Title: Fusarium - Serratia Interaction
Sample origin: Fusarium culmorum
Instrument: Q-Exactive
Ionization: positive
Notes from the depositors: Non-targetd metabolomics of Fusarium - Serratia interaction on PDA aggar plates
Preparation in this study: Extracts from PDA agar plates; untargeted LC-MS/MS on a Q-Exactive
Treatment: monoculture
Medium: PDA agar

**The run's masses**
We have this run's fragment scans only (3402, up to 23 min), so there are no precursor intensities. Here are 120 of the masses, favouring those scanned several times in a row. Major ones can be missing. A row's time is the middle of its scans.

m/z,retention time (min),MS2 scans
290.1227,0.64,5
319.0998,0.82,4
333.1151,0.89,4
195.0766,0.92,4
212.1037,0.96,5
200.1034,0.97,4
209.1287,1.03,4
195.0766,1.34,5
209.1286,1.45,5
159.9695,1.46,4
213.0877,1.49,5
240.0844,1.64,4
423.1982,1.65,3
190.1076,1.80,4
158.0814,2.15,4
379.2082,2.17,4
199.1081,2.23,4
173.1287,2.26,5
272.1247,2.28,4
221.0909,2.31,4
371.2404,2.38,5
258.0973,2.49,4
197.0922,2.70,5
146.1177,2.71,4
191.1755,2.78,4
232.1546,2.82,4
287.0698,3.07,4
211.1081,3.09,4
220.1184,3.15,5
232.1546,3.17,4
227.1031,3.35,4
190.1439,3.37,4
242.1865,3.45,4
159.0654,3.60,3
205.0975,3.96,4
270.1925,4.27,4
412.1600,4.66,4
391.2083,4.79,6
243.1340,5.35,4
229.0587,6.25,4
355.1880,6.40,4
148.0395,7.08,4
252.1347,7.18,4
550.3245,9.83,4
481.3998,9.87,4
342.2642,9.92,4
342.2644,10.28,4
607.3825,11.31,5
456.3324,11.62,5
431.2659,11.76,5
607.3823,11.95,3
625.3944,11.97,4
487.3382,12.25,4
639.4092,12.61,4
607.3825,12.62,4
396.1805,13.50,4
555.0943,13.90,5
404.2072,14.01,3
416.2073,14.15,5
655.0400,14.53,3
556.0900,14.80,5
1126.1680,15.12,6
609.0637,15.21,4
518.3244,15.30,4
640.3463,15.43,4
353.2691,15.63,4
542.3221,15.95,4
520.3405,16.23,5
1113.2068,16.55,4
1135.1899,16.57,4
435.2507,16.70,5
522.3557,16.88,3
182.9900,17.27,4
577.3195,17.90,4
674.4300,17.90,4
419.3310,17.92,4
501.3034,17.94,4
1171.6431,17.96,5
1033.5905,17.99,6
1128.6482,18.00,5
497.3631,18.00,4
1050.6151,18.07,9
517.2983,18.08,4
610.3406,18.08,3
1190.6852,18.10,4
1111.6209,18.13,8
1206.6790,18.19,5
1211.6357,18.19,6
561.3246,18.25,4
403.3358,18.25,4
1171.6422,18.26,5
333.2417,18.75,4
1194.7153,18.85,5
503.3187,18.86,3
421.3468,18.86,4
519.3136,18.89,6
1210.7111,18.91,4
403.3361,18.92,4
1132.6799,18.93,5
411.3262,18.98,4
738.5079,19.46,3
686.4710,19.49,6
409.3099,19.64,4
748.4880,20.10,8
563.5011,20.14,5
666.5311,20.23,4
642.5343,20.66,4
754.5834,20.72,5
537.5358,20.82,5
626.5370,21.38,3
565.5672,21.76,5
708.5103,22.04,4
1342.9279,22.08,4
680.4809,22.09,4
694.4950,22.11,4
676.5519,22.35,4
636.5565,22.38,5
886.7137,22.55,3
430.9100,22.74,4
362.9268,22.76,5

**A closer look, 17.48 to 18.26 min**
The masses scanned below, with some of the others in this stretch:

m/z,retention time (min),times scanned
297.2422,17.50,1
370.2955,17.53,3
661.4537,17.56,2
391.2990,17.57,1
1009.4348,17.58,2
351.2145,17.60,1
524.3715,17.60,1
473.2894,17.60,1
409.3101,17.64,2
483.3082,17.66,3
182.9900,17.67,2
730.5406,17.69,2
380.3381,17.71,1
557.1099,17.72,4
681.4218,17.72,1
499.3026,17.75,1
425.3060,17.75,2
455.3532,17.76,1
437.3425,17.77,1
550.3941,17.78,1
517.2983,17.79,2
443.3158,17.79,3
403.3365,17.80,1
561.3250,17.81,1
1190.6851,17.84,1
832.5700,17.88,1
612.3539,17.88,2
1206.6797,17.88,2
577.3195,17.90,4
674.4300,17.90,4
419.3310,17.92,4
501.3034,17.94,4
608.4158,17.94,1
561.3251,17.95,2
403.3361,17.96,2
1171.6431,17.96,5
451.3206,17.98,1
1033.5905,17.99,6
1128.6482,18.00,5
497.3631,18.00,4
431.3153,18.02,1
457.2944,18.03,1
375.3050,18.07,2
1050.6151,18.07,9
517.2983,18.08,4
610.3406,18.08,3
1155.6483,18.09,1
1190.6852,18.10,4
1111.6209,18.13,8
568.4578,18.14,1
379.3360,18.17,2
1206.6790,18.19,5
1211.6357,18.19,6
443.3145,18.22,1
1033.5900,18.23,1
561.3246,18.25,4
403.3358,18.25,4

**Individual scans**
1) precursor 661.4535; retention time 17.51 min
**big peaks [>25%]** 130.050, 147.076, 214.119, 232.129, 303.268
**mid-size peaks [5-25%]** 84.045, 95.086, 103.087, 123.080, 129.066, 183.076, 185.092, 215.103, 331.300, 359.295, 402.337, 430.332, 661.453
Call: C36H61N4O7+; most likely C36H60N4O7 as [M+H]+. No structure assigned. (p = 0.93). Likely class: Peptidomimetics.
Chance of each structure for C36H60N4O7 [M+H]+: CCCCCCC(C)CCC=C(C)C=CC(=O)C(C)CCC1OC(=O)C(CCC(N)=O)NC(=O)C(C)CNC(=O)C(C)NC(=O)C1C (in silico): 13%; C=C1NC(=O)C(C)C(CCC(C)C(=O)C=CC(C)CCC(C)CCCCCCC)OC(=O)C(CCC(N)=O)NC(=O)C(C)CNC1=O (in silico): 3%; not listed: 84%
Peak formulas, by exact mass: m/z 84.045 C4H6NO+; m/z 95.086 C7H11+; m/z 103.087 C4H11N2O+; m/z 123.080 C8H11O+; m/z 129.066 C5H9N2O2+; m/z 130.050 C5H8NO3+; m/z 147.076 C5H11N2O3+; m/z 183.076 C8H11N2O3+; m/z 185.092 C8H13N2O3+; m/z 214.119 C9H16N3O3+; m/z 215.103 C9H15N2O4+; m/z 232.129 C9H18N3O4+; m/z 303.268 C21H35O+; m/z 331.300 C23H39O+; m/z 359.295 C24H39O2+; m/z 402.337 C26H44NO2+; m/z 430.332 C27H44NO3+; m/z 661.453 C36H61N4O7+ (precursor)

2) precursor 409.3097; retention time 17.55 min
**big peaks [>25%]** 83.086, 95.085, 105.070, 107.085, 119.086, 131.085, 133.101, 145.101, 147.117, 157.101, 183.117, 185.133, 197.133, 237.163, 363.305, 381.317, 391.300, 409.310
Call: The ion is C28H41O2+. (p = 0.97).
Peak formulas, by exact mass: m/z 83.086 C6H11+; m/z 95.085 C7H11+; m/z 105.070 C8H9+; m/z 107.085 C8H11+; m/z 119.086 C9H11+; m/z 131.085 C10H11+; m/z 133.101 C10H13+; m/z 145.101 C11H13+; m/z 147.117 C11H15+; m/z 157.101 C12H13+; m/z 183.117 C14H15+; m/z 185.133 C14H17+; m/z 197.133 C15H17+; m/z 237.163 C18H21+ (C10H20O2 lost); m/z 363.305 C27H39+ (CH2O2 lost); m/z 381.317 C27H41O+ (CO lost); m/z 391.300 C28H39O+ (H2O lost); m/z 409.310 C28H41O2+ (precursor)

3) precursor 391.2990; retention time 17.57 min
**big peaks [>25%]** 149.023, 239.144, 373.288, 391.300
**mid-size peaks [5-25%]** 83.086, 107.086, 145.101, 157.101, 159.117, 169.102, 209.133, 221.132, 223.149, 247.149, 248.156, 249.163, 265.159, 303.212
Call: Best ion formula, uncertain: C28H39O+. This ion alone may not settle the call. (p = 0.89).
Peak formulas, by exact mass: m/z 83.086 C6H11+; m/z 107.086 C8H11+; m/z 145.101 C11H13+; m/z 157.101 C12H13+; m/z 159.117 C12H15+; m/z 169.102 C13H13+; m/z 209.133 C16H17+ (C12H22O lost); m/z 221.132 C17H17+ (C11H22O lost); m/z 223.149 C17H19+ (C11H20O lost); m/z 239.144 C17H19O+ (C11H20 lost); m/z 247.149 C19H19+ (C9H20O lost); m/z 248.156 C19H20+•; m/z 249.163 C19H21+ (C9H18O lost); m/z 265.159 C19H21O+ (C9H18 lost); m/z 303.212 C23H27+ (C5H12O lost); m/z 373.288 C28H37+ (H2O lost); m/z 391.300 C28H39O+ (precursor)

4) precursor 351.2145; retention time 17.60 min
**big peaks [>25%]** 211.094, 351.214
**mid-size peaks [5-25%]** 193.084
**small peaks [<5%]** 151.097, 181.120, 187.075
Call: Best ion formula, uncertain: C18H32NaO5+. (p = 0.88).
Peak formulas, by exact mass: m/z 193.084 C9H14NaO3+ (C9H18O2 lost); m/z 211.094 C9H16NaO4+ (C9H16O lost); m/z 351.214 C18H32NaO5+ (precursor)

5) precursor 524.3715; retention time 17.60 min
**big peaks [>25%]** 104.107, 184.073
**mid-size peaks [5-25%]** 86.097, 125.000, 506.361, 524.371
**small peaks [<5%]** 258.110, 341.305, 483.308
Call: lysophosphatidylcholine; LPC 18:0; C26H54NO7P; [M+H]+. Branching and the place of the chain on the backbone are not determined.
Peak formulas, by exact mass: m/z 86.097 C5H12N+; m/z 104.107 C5H14NO+; m/z 125.000 C2H6O4P+; m/z 184.073 C5H15NO4P+; m/z 506.361 C26H53NO6P+ (H2O lost); m/z 524.371 C26H55NO7P+ (precursor)

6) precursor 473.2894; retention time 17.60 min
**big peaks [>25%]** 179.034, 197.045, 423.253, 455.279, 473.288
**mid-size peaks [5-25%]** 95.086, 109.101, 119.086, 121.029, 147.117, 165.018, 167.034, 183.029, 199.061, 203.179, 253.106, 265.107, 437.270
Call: The ion is C28H41O6+. (p = 0.99).
Peak formulas, by exact mass: m/z 95.086 C7H11+; m/z 109.101 C8H13+; m/z 119.086 C9H11+; m/z 121.029 C7H5O2+; m/z 147.117 C11H15+; m/z 165.018 C8H5O4+; m/z 167.034 C8H7O4+; m/z 179.034 C9H7O4+; m/z 183.029 C8H7O5+; m/z 197.045 C9H9O5+; m/z 199.061 C9H11O5+; m/z 203.179 C15H23+; m/z 253.106 C13H17O5+; m/z 265.107 C14H17O5+; m/z 423.253 C27H35O4+; m/z 437.270 C28H37O4+ (2 H2O lost); m/z 455.279 C28H39O5+ (H2O lost); m/z 473.288 C28H41O6+ (precursor)

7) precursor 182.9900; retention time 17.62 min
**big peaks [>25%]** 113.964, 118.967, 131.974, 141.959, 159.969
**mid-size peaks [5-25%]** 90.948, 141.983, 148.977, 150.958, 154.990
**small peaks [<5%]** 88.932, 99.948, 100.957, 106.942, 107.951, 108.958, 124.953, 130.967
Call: Likely inorganic or metal-containing ion. (p = 0.80)

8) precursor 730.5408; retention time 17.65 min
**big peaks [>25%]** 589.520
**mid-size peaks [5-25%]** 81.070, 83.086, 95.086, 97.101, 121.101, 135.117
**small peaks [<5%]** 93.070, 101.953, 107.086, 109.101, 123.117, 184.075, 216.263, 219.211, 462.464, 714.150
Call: Level 3: PE 35:2 | C40H76NO8P | [M+H]+.
Peak formulas, by exact mass: m/z 81.070 C6H9+; m/z 83.086 C6H11+; m/z 93.070 C7H9+; m/z 95.086 C7H11+; m/z 97.101 C7H13+; m/z 109.101 C8H13+; m/z 121.101 C9H13+; m/z 135.117 C10H15+; m/z 589.520 C38H69O4+ (C2H8NO4P lost)

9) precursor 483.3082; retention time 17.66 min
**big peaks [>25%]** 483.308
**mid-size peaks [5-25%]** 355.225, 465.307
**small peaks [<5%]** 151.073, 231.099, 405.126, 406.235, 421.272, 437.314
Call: C28H44NaO5+; most likely C28H44O5 as [M+Na]+. No structure assigned. This scan alone may not settle the call. (p = 0.81).
Peak formulas, by exact mass: m/z 151.073 C7H12NaO2+; m/z 231.099 C12H16NaO3+; m/z 355.225 C21H32NaO3+ (C7H12O2 lost); m/z 483.308 C28H44NaO5+ (precursor)

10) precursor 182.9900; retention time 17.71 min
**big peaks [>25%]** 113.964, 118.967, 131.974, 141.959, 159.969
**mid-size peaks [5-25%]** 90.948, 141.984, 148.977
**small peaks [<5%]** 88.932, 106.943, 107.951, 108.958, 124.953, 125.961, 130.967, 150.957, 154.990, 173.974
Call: Likely inorganic or metal-containing ion. (p = 0.80)

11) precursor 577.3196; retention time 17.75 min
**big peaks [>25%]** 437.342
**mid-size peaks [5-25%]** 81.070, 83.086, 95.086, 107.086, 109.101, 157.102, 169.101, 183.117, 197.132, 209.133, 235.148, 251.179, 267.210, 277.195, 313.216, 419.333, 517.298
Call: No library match. Ranked ion formulas (unconfirmed): C32H51O5P2+ 0.20; C35H45O7+ 0.12. Precursor loses C2H4O2 to 517.298. By mass alone: 169.101 C13H13+, 157.102 C12H13+, 109.101 C8H13+, 107.086 C8H11+, 95.086 C7H11+, 83.086 C6H11+, 81.070 C6H9+.

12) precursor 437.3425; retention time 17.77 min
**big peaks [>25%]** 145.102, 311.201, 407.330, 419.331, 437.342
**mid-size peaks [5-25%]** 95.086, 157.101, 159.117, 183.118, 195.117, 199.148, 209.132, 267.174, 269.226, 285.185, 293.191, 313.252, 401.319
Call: The ion is C30H45O2+. (p = 1.00).
Peak formulas, by exact mass: m/z 95.086 C7H11+; m/z 145.102 C11H13+; m/z 157.101 C12H13+; m/z 159.117 C12H15+; m/z 183.118 C14H15+; m/z 195.117 C15H15+; m/z 199.148 C15H19+; m/z 209.132 C16H17+; m/z 267.174 C19H23O+ (C11H22O lost); m/z 269.226 C20H29+ (C10H16O2 lost); m/z 285.185 C19H25O2+ (C11H20 lost); m/z 293.191 C21H25O+ (C9H20O lost); m/z 311.201 C21H27O2+ (C9H18 lost); m/z 313.252 C22H33O+ (C8H12O lost); m/z 401.319 C30H41+ (2 H2O lost); m/z 407.330 C29H43O+ (CH2O lost); m/z 419.331 C30H43O+ (H2O lost); m/z 437.342 C30H45O2+ (precursor)

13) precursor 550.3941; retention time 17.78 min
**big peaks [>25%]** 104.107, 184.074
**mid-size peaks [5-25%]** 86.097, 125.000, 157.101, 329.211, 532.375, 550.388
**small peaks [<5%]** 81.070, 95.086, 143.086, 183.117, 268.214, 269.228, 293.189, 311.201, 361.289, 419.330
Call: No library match. No formula scored well. By mass alone: 157.101 C12H13+, 104.107 C5H14NO+, 86.097 C5H12N+.

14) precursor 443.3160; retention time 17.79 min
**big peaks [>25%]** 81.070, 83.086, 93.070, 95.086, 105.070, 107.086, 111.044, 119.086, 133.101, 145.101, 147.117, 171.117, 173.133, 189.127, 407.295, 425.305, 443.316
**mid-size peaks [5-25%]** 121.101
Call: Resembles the [M+H]+ spectrum of Bufalin (CC12CCC(O)CC1CCC1C2CCC2(C)C(c3ccc(=O)oc3)CCC12O, m/z 387.2530); the precursor differs by +C4H8. Likely C28H42O4, observed as [M+H]+. The link is tentative.
Peak formulas, by exact mass: m/z 81.070 C6H9+; m/z 83.086 C6H11+; m/z 93.070 C7H9+; m/z 95.086 C7H11+; m/z 105.070 C8H9+; m/z 107.086 C8H11+; m/z 119.086 C9H11+; m/z 121.101 C9H13+; m/z 133.101 C10H13+; m/z 145.101 C11H13+; m/z 147.117 C11H15+; m/z 171.117 C13H15+; m/z 173.133 C13H17+; m/z 189.127 C13H17O+; m/z 407.295 C28H39O2+ (2 H2O lost); m/z 425.305 C28H41O3+ (H2O lost); m/z 443.316 C28H43O4+ (precursor)

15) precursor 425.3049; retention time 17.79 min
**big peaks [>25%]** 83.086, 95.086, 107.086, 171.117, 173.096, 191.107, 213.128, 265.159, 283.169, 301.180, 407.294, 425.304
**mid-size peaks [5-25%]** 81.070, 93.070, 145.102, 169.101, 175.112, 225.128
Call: Precursor ion composition C28H41O3+; no structure assigned.
Peak formulas, by exact mass: m/z 81.070 C6H9+; m/z 83.086 C6H11+; m/z 93.070 C7H9+; m/z 95.086 C7H11+; m/z 107.086 C8H11+; m/z 145.102 C11H13+; m/z 169.101 C13H13+; m/z 171.117 C13H15+; m/z 173.096 C12H13O+; m/z 175.112 C12H15O+; m/z 191.107 C12H15O2+; m/z 213.128 C15H17O+; m/z 225.128 C16H17O+; m/z 265.159 C19H21O+ (C9H20O2 lost); m/z 283.169 C19H23O2+ (C9H18O lost); m/z 301.180 C19H25O3+ (C9H16 lost); m/z 407.294 C28H39O2+ (H2O lost); m/z 425.304 C28H41O3+ (precursor)

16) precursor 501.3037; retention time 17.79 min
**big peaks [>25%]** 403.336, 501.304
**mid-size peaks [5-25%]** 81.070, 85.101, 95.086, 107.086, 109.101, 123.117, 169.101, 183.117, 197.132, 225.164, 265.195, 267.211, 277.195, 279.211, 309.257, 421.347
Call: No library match. Ranked ion formulas (unconfirmed): C30H45O4S+ 0.20. Precursor loses SO3 to 421.347. By mass alone: 169.101 C13H13+, 123.117 C9H15+, 109.101 C8H13+, 107.086 C8H11+, 95.086 C7H11+, 85.101 C6H13+, 81.070 C6H9+.

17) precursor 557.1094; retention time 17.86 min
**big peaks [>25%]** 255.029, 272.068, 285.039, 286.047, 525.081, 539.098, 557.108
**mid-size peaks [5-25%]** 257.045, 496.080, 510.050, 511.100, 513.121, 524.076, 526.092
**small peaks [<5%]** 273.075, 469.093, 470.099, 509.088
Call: C30H21O11+; most likely C30H20O11 as [M+H]+. No structure assigned. (p = 0.98).
Peak formulas, by exact mass: m/z 257.045 C14H9O5+; m/z 272.068 C15H12O5+•; m/z 273.075 C15H13O5+; m/z 285.039 C15H9O6+; m/z 286.047 C15H10O6+•; m/z 469.093 C27H17O8+ (C3H4O3 lost); m/z 496.080 C28H16O9+•; m/z 509.088 C29H17O9+ (CH4O2 lost); m/z 511.100 C29H19O9+ (CH2O2 lost); m/z 513.121 C29H21O9+ (CO2 lost); m/z 525.081 C29H17O10+ (CH4O lost); m/z 526.092 C29H18O10+•; m/z 539.098 C30H19O10+ (H2O lost); m/z 557.108 C30H21O11+ (precursor)

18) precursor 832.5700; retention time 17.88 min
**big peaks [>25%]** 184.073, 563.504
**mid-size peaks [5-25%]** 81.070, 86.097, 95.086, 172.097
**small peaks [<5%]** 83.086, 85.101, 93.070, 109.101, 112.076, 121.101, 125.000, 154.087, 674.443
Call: C44H83NO11P+; most likely C44H82NO11P as [M+H]+. No structure assigned. (p = 0.72).
Chance of each structure for C44H82NO11P [M+H]+: p-isopgf2-pc, CCCCCCCCCCCCCCCC(=O)OCC(COP(=O)([O-])OCC[N+](C)(C)C)OC(=O)CCCC=CCC1C(O)CC(O)C1C=CC(O)CCCCC: 10%; not listed: 90%
Peak formulas, by exact mass: m/z 81.070 C6H9+; m/z 86.097 C5H12N+; m/z 95.086 C7H11+; m/z 112.076 C6H10NO+; m/z 125.000 C2H6O4P+; m/z 172.097 C8H14NO3+; m/z 184.073 C5H15NO4P+; m/z 563.504 C36H67O4+

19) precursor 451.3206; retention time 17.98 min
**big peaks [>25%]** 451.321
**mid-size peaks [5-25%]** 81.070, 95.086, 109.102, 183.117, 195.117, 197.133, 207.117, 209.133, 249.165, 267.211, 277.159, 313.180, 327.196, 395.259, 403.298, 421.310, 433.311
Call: The ion is C30H43O3+. (p = 0.99).
Peak formulas, by exact mass: m/z 81.070 C6H9+; m/z 95.086 C7H11+; m/z 109.102 C8H13+; m/z 183.117 C14H15+; m/z 195.117 C15H15+; m/z 197.133 C15H17+; m/z 207.117 C16H15+; m/z 209.133 C16H17+; m/z 249.165 C19H21+; m/z 267.211 C20H27+ (C10H16O3 lost); m/z 277.159 C20H21O+ (C10H22O2 lost); m/z 313.180 C20H25O3+ (C10H18 lost); m/z 327.196 C21H27O3+ (C9H16 lost); m/z 395.259 C26H35O3+ (C4H8 lost); m/z 403.298 C29H39O+ (CH4O2 lost); m/z 421.310 C29H41O2+ (CH2O lost); m/z 433.311 C30H41O2+ (H2O lost); m/z 451.321 C30H43O3+ (precursor)

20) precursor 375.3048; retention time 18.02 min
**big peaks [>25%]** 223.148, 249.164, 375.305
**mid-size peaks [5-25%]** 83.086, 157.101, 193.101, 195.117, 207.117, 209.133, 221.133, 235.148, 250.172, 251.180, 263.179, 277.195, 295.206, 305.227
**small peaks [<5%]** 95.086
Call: The ion is C28H39+. (p = 0.93).
Peak formulas, by exact mass: m/z 83.086 C6H11+; m/z 95.086 C7H11+; m/z 157.101 C12H13+; m/z 193.101 C15H13+ (C13H26 lost); m/z 195.117 C15H15+ (C13H24 lost); m/z 207.117 C16H15+ (C12H24 lost); m/z 209.133 C16H17+ (C12H22 lost); m/z 221.133 C17H17+ (C11H22 lost); m/z 223.148 C17H19+ (C11H20 lost); m/z 235.148 C18H19+ (C10H20 lost); m/z 249.164 C19H21+ (C9H18 lost); m/z 250.172 C19H22+•; m/z 251.180 C19H23+ (C9H16 lost); m/z 263.179 C20H23+ (C8H16 lost); m/z 277.195 C21H25+ (C7H14 lost); m/z 305.227 C23H29+ (C5H10 lost); m/z 375.305 C28H39+ (precursor)

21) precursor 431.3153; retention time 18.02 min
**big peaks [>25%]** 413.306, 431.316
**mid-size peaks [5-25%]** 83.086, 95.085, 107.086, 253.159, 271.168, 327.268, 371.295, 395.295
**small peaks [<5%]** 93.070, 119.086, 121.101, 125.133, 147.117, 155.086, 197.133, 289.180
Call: The ion is C27H43O4+. (p = 0.97).
Peak formulas, by exact mass: m/z 83.086 C6H11+; m/z 93.070 C7H9+; m/z 95.085 C7H11+; m/z 107.086 C8H11+; m/z 119.086 C9H11+; m/z 121.101 C9H13+; m/z 125.133 C9H17+; m/z 147.117 C11H15+; m/z 155.086 C12H11+; m/z 197.133 C15H17+; m/z 271.168 C18H23O2+ (C9H20O2 lost); m/z 289.180 C18H25O3+ (C9H18O lost); m/z 327.268 C23H35O+ (C4H8O3 lost); m/z 371.295 C25H39O2+ (C2H4O2 lost); m/z 395.295 C27H39O2+ (2 H2O lost); m/z 413.306 C27H41O3+ (H2O lost); m/z 431.316 C27H43O4+ (precursor)

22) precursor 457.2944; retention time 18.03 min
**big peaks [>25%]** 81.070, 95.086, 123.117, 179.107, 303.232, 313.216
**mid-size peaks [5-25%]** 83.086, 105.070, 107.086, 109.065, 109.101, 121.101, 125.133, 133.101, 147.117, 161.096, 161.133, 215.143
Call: Best ion formula, uncertain: C28H41O5+. (p = 0.55).
Peak formulas, by exact mass: m/z 81.070 C6H9+; m/z 83.086 C6H11+; m/z 95.086 C7H11+; m/z 105.070 C8H9+; m/z 107.086 C8H11+; m/z 109.065 C7H9O+; m/z 109.101 C8H13+; m/z 121.101 C9H13+; m/z 123.117 C9H15+; m/z 125.133 C9H17+; m/z 133.101 C10H13+; m/z 147.117 C11H15+; m/z 161.096 C11H13O+; m/z 161.133 C12H17+; m/z 179.107 C11H15O2+; m/z 215.143 C15H19O+; m/z 303.232 C20H31O2+ (C8H10O3 lost); m/z 313.216 C21H29O2+ (C7H12O3 lost)

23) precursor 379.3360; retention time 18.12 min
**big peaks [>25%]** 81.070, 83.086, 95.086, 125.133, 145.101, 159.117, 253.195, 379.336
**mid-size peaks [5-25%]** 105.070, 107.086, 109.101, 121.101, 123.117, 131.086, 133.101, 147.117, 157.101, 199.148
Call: The ion is C28H43+. (p = 0.92). Likely class: Steroids and steroid derivatives.
Peak formulas, by exact mass: m/z 81.070 C6H9+; m/z 83.086 C6H11+; m/z 95.086 C7H11+; m/z 105.070 C8H9+; m/z 107.086 C8H11+; m/z 109.101 C8H13+; m/z 121.101 C9H13+; m/z 123.117 C9H15+; m/z 125.133 C9H17+; m/z 131.086 C10H11+; m/z 133.101 C10H13+; m/z 145.101 C11H13+; m/z 147.117 C11H15+; m/z 157.101 C12H13+; m/z 159.117 C12H15+; m/z 199.148 C15H19+ (C13H24 lost); m/z 253.195 C19H25+ (C9H18 lost); m/z 379.336 C28H43+ (precursor)

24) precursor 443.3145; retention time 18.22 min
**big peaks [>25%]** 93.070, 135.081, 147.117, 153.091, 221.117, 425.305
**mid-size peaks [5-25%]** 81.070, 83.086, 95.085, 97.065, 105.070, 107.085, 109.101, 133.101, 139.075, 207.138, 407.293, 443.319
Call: C28H43O4+; most likely C28H42O4 as [M+H]+. No structure assigned. (p = 0.71).
Peak formulas, by exact mass: m/z 81.070 C6H9+; m/z 83.086 C6H11+; m/z 93.070 C7H9+; m/z 95.085 C7H11+; m/z 97.065 C6H9O+; m/z 105.070 C8H9+; m/z 107.085 C8H11+; m/z 109.101 C8H13+; m/z 133.101 C10H13+; m/z 135.081 C9H11O+; m/z 139.075 C8H11O2+; m/z 147.117 C11H15+; m/z 153.091 C9H13O2+; m/z 207.138 C13H19O2+; m/z 221.117 C13H17O3+; m/z 407.293 C28H39O2+ (2 H2O lost); m/z 425.305 C28H41O3+ (H2O lost); m/z 443.319 C28H43O4+ (precursor)

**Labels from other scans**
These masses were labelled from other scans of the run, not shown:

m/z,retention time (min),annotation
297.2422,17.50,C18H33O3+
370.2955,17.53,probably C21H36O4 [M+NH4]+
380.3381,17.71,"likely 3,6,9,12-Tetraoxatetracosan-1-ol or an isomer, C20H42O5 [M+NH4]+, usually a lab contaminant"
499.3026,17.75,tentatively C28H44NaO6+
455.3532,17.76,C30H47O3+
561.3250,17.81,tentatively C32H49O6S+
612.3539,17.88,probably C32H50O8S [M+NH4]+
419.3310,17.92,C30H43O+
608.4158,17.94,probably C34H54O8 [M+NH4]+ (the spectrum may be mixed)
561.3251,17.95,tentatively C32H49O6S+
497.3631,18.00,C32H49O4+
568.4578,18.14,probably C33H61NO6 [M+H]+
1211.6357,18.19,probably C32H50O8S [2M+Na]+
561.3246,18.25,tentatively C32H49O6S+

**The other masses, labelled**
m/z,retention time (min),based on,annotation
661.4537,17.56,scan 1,probably C36H60N4O7 [M+H]+
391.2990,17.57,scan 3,tentatively C28H39O+
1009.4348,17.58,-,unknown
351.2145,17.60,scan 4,tentatively C18H32NaO5+
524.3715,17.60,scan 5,"LPC 18:0, C26H54NO7P [M+H]+"
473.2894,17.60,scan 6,C28H41O6+
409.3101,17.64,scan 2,C28H41O2+
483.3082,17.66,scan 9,probably C28H44O5 [M+Na]+
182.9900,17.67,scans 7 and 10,probably an inorganic or metal-containing ion
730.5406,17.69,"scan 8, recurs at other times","PE 35:2, C40H76NO8P [M+H]+ (perhaps background, or a peak's tail)"
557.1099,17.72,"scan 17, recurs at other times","probably C30H20O11 [M+H]+ (perhaps background, or a peak's tail)"
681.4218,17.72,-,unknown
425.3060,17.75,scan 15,C28H41O3+
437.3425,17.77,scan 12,C30H45O2+
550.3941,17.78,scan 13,unknown
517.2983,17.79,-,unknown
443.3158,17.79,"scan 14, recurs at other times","probably C28H42O4 [M+H]+ (perhaps background, or a peak's tail)"
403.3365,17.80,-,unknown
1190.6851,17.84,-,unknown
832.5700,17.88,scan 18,probably C44H82NO11P [M+H]+
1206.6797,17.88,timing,probably [2M+NH4]+ of the molecule that gives 612.3539 (C32H50O8S)
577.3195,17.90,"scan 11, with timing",probably [M+H-H2O]+ of the molecule that gives 612.3539 (C32H50O8S)
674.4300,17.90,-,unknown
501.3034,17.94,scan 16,unknown
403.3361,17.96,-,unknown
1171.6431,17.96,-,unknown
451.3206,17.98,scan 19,C30H43O3+
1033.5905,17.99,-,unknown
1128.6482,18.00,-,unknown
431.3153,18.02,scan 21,C27H43O4+
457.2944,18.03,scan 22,tentatively C28H41O5+
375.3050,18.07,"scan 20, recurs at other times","C28H39+ (perhaps background, or a peak's tail)"
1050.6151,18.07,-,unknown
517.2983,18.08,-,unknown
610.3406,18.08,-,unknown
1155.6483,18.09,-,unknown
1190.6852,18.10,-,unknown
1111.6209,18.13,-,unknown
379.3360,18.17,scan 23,C28H43+
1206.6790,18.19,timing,probably [2M+NH4]+ of the molecule that gives 1211.6357 (C32H50O8S)
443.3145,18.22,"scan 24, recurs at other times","probably C28H42O4 [M+H]+ (perhaps background, or a peak's tail)"
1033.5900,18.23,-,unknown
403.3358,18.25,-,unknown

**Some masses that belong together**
- At 17.88 min, 3 masses probably come from one molecule, C32H50O8S: 612.3539 [M+NH4]+, 577.3195 [M+H-H2O]+ and 1206.6797 [2M+NH4]+.
- At 18.19 min, 2 masses probably come from one molecule, C32H50O8S: 1211.6357 [2M+Na]+ and 1206.6790 [2M+NH4]+.